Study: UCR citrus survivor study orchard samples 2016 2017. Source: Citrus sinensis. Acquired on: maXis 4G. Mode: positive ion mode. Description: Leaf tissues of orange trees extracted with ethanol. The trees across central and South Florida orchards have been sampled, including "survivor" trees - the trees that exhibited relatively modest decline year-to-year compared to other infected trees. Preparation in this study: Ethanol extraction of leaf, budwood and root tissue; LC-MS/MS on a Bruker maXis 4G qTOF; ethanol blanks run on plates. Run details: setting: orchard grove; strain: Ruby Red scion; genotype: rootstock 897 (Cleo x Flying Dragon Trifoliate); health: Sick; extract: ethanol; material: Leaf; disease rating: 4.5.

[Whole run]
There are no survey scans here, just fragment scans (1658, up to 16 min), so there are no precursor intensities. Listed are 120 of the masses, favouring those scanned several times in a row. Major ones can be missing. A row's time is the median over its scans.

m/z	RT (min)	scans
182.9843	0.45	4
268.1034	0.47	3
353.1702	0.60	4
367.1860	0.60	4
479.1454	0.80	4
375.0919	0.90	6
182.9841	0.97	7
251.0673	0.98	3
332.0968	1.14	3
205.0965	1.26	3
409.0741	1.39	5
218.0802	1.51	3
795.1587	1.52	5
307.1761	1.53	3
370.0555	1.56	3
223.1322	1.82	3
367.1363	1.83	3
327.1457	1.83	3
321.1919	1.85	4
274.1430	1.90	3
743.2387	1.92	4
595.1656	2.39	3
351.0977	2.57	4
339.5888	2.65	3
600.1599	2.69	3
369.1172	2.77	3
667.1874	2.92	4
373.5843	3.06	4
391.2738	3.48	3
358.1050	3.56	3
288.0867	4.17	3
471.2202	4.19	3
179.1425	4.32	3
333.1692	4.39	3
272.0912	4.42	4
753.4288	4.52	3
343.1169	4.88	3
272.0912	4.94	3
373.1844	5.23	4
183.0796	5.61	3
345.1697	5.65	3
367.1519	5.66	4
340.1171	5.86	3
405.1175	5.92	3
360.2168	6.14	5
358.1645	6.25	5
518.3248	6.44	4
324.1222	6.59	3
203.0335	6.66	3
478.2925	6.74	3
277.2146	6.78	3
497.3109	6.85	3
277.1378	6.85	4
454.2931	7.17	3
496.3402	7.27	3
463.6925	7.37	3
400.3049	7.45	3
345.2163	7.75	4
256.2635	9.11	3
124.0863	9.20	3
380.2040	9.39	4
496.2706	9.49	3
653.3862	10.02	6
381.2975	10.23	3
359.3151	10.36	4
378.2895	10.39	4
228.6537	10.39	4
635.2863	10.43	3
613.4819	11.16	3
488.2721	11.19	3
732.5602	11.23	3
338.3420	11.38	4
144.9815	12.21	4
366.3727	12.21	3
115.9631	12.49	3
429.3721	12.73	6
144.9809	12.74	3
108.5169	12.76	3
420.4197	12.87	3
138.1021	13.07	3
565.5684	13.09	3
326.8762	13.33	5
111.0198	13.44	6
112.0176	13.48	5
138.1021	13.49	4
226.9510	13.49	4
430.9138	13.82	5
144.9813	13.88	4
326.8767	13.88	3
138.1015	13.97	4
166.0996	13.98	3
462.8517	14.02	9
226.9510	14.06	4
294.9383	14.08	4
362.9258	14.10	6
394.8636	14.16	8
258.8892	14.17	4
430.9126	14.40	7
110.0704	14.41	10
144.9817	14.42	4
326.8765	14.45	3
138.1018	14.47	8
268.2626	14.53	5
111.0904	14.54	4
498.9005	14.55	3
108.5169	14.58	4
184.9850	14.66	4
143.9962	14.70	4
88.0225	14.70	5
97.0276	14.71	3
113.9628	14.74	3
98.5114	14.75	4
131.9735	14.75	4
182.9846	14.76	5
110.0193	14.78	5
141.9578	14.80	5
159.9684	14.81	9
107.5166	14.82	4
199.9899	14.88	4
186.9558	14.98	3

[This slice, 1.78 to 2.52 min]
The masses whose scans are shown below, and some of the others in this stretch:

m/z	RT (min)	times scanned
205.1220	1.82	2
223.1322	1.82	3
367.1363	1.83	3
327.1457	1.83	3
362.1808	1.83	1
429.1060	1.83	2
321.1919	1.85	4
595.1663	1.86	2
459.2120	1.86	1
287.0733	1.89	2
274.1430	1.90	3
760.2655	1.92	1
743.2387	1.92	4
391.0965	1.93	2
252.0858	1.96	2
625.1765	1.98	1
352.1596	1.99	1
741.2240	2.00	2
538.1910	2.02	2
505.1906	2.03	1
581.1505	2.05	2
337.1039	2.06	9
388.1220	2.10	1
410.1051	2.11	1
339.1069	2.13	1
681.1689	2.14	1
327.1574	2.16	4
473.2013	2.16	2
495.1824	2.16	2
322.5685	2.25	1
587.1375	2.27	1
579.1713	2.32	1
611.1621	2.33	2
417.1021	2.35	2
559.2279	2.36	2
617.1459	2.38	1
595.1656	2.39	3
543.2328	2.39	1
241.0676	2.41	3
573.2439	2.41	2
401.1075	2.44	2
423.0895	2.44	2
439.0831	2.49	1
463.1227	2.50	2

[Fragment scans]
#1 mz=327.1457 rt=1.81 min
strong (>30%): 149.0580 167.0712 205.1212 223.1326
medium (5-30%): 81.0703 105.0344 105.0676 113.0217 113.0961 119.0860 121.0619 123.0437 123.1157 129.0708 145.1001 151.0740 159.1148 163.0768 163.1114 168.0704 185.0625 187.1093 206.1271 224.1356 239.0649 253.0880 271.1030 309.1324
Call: Best ion formula, uncertain: C16H23O7+. Confidence 0.74.

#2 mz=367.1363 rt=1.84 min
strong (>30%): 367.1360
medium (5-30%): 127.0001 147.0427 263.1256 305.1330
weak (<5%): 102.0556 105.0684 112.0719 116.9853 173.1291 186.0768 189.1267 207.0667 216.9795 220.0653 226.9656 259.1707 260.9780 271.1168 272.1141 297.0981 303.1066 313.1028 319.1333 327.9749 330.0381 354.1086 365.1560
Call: Mass differences fit 3 H2O to 313.1028. Best ion formula, uncertain: C16H24NaO8+. Confidence 0.81.

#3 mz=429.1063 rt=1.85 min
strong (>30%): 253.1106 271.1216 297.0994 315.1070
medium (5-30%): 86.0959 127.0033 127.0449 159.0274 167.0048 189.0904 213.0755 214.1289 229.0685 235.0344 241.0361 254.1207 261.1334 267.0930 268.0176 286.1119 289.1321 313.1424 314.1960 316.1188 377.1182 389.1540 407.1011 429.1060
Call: By mass alone: 127.0033 C5H3O4+, 86.0959 C5H12N+. No formula scored well. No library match.

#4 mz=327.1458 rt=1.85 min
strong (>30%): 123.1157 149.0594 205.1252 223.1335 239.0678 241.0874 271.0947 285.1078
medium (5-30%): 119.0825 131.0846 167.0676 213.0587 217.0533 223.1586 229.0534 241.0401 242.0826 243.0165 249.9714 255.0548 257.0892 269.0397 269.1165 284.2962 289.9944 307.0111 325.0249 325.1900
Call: Best ion formula, uncertain: C16H23O7+. A better scan would help confirm this.

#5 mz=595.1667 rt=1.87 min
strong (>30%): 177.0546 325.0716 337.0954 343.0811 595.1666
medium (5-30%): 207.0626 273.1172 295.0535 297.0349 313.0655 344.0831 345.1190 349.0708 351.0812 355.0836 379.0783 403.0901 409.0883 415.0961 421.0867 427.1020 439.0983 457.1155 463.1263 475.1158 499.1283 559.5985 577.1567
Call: Mass differences fit H2O to 577.1567, C5H8O4 to 463.1263. Best ion formula, uncertain: C27H31O15+. Confidence 0.87.

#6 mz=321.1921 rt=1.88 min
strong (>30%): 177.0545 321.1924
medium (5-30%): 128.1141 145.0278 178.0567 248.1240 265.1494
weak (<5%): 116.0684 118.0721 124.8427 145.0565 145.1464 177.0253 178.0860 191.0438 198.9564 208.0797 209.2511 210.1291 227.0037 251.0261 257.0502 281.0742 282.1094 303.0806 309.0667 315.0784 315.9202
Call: Ion C16H25N4O3+, likely [M+H]+ of C16H24N4O3; structure open. Confidence 0.88. Likely class: Cinnamic acids and derivatives. A better scan would help confirm this.
Chance of each structure for C16H24N4O3 [M+H]+:
COc1cc(C=CC(=O)NCCCCCNC(=N)N)ccc1O (in silico) (0.16)
CNCCCCN=C(N)NC(=O)C=Cc1ccc(O)c(OC)c1 (0.04)
other (0.80)

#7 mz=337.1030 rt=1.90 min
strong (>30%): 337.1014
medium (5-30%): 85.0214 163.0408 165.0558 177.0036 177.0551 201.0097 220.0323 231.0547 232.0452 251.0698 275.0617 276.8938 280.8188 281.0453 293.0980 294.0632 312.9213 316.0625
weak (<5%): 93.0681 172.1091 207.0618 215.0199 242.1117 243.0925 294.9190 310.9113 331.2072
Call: Best ion formula, uncertain: C18H18NaO5+. A better scan would help confirm this.

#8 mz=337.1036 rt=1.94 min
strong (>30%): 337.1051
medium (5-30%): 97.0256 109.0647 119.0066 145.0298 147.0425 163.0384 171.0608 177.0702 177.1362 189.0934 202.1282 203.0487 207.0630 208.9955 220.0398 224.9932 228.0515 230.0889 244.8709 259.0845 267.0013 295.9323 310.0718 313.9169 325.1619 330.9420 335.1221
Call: Best ion formula, uncertain: C18H18NaO5+. A better scan would help confirm this.

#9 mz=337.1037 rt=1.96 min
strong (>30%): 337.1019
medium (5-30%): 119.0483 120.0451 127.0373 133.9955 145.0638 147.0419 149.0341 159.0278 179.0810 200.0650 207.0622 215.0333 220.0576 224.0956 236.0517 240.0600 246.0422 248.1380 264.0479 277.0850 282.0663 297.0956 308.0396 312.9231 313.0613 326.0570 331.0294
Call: Best ion formula, uncertain: C18H18NaO5+. A better scan would help confirm this.

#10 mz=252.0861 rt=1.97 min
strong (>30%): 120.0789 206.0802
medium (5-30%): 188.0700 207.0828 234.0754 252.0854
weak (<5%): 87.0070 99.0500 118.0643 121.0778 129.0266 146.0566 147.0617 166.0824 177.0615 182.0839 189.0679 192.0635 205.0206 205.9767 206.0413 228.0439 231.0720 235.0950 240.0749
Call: Mass differences fit CH2O2 to 206.0802, CH2O2 + H2O to 188.0700. [M+H]+ of C12H13NO5, probably n-carboxyacetyl-d-phenylalanine, O=C(O)CC(=O)NC(Cc1ccccc1)C(=O)O. Confidence 0.73. Likely class: Carboxylic acids and derivatives.
Chance of each structure for C12H13NO5 [M+H]+:
n-carboxyacetyl-d-phenylalanine, O=C(O)CC(=O)NC(Cc1ccccc1)C(=O)O (0.73)
other (0.27)

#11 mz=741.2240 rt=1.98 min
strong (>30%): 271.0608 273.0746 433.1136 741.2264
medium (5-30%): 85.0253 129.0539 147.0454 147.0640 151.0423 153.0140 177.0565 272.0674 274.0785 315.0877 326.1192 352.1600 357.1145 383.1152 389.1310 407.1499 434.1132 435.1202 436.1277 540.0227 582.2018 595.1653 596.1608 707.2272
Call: Mass differences fit C6H10O4 to 595.1653. [M+H]+ of C33H40O19; probably Apigenin 7-rutinoside-4'-glucoside, CC1OC(OCC2OC(Oc3cc(O)c4c(=O)cc(-c5ccc(OC6OC(CO)C(O)C(O)C6O)cc5)oc4c3)C(O)C(O)C2O)C(O)C(O)C1O or a near isomer. Confidence 0.82.

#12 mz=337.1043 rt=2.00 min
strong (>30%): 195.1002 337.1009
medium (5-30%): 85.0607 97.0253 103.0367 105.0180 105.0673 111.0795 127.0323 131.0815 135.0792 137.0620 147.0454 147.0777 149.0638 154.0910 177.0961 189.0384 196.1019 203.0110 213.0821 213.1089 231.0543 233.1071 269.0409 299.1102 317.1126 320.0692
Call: Mass differences fit C5H8 to 269.0409. Best ion formula, uncertain: C18H18NaO5+. A better scan would help confirm this.

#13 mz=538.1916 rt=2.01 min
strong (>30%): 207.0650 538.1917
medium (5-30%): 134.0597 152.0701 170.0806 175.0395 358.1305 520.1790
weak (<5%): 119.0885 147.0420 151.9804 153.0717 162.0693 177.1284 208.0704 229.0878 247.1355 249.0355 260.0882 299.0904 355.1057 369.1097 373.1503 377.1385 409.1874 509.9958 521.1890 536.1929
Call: Mass differences fit H2O to 520.1790, C6H12O6 to 358.1305. Best ion formula, uncertain: C25H32NO12+. Confidence 0.60.

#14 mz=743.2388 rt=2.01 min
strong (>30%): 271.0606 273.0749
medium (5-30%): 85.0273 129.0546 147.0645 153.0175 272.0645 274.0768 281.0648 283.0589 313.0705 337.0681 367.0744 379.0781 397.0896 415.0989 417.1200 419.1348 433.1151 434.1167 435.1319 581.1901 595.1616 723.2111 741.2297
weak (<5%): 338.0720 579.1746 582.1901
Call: Mass differences fit C6H10O5 to 581.1901. Ion C33H43O19+, likely [M+H]+ of C33H42O19; structure open. Confidence 0.89. Likely class: Flavonoids.

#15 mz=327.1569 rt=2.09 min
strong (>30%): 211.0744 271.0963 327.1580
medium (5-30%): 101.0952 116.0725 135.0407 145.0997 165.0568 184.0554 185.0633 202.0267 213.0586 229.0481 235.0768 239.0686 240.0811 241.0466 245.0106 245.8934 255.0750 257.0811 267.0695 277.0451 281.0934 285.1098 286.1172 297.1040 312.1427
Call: Mass differences fit C3H6 to 285.1098. Best ion formula, uncertain: C20H23O4+. A better scan would help confirm this.

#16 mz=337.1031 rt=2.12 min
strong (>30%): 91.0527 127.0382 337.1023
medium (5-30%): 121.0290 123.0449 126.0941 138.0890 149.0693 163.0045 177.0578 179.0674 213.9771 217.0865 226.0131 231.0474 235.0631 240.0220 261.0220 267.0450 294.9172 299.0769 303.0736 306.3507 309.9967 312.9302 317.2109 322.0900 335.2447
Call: Best ion formula, uncertain: C18H18NaO5+. This ion alone may not settle the call.

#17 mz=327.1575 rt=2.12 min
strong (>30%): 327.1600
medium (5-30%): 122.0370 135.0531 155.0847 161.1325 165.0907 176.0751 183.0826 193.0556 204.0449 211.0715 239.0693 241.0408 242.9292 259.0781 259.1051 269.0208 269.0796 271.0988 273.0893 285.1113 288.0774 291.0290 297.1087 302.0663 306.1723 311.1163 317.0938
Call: Mass differences fit C3H6 to 285.1113. Best ion formula, uncertain: C20H23O4+.

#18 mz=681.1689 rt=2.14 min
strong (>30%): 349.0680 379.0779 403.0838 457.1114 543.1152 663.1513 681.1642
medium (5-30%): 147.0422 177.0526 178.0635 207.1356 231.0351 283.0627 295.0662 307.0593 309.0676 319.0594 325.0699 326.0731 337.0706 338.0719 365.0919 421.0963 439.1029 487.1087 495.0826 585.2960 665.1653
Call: Best ion formula, uncertain: C30H33O18+. Confidence 0.60.

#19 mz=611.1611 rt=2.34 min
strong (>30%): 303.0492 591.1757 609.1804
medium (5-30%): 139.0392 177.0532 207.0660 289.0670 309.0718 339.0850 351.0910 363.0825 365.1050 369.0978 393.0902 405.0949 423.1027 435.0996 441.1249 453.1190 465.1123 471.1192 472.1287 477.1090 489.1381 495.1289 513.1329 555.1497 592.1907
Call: Best ion formula, uncertain: C27H31O16+. Confidence 0.86.

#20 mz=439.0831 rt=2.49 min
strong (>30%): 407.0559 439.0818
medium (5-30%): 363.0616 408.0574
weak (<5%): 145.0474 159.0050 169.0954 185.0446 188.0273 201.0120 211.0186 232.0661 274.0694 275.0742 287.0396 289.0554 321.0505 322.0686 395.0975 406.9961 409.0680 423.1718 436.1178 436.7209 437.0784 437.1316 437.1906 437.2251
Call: Mass differences fit CH4O to 407.0559. Ion C17H20NaO12+, likely [M+Na]+ of C17H20O12; structure open. A better scan would help confirm this. Confidence 0.89.

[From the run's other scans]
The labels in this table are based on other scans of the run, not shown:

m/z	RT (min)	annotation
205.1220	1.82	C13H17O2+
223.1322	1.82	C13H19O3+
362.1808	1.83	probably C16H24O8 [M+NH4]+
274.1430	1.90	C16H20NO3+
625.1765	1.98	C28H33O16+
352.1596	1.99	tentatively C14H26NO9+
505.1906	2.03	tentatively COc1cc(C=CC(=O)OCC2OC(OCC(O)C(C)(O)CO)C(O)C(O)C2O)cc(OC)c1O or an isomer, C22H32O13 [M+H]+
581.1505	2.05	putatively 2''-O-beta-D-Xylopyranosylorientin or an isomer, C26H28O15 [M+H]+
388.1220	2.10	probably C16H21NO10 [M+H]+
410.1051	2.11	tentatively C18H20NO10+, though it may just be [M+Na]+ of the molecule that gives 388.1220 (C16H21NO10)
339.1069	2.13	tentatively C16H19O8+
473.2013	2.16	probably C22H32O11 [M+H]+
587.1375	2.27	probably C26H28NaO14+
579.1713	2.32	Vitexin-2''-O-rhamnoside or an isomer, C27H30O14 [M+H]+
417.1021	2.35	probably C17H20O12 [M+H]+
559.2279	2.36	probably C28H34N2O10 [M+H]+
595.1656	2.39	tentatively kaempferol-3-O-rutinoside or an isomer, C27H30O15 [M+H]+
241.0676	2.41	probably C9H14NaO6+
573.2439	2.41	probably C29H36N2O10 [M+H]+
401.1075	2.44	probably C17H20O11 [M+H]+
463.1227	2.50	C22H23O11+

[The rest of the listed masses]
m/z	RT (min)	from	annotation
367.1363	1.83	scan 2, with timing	probably [M+Na]+ of the molecule that gives 362.1808 (C16H24O8)
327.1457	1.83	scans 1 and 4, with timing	probably [M+H-H2O]+ of the molecule that gives 362.1808 (C16H24O8)
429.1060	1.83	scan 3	no label
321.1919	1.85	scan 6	probably C16H24N4O3 [M+H]+
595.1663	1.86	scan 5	tentatively C27H31O15+
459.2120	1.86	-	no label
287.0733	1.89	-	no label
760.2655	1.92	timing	probably [M+NH4]+ of the molecule that gives 743.2387 (C33H42O19)
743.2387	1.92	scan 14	probably C33H42O19 [M+H]+
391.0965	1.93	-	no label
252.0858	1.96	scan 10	likely n-carboxyacetyl-d-phenylalanine, C12H13NO5 [M+H]+
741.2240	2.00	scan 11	likely Apigenin 7-rutinoside-4'-glucoside or an isomer, C33H40O19 [M+H]+
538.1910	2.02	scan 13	tentatively C25H32NO12+
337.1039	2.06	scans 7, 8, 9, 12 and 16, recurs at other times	tentatively C18H18NaO5+ (perhaps background, or a peak's tail)
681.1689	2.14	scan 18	tentatively C30H33O18+
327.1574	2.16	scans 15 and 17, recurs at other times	tentatively C20H23O4+ (perhaps background, or a peak's tail)
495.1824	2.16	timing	probably [M+Na]+ of the molecule that gives 473.2013 (C22H32O11)
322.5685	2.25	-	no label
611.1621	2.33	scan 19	tentatively C27H31O16+
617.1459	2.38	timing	probably [M+Na]+ of the molecule that gives 595.1656 (tentatively kaempferol-3-O-rutinoside or an isomer)
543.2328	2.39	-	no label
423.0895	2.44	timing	probably [M+Na]+ of the molecule that gives 401.1075 (C17H20O11)
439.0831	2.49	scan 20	probably C17H20O12 [M+Na]+

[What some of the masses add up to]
- At 1.83 min, 3 masses probably come from one molecule, C16H24O8: 362.1808 [M+NH4]+, 367.1363 [M+Na]+ and 327.1457 [M+H-H2O]+.
- At 1.92 min, 2 masses probably come from one molecule, C33H42O19: 743.2387 [M+H]+ and 760.2655 [M+NH4]+.
- At 2.16 min, 2 masses probably come from one molecule, C22H32O11: 473.2013 [M+H]+ and 495.1824 [M+Na]+.
- At 2.39 min, 2 masses probably come from one molecule, tentatively kaempferol-3-O-rutinoside or an isomer (C27H30O15): 595.1656 [M+H]+ and 617.1459 [M+Na]+.
- At 2.44 min, 2 masses probably come from one molecule, C17H20O11: 401.1075 [M+H]+ and 423.0895 [M+Na]+.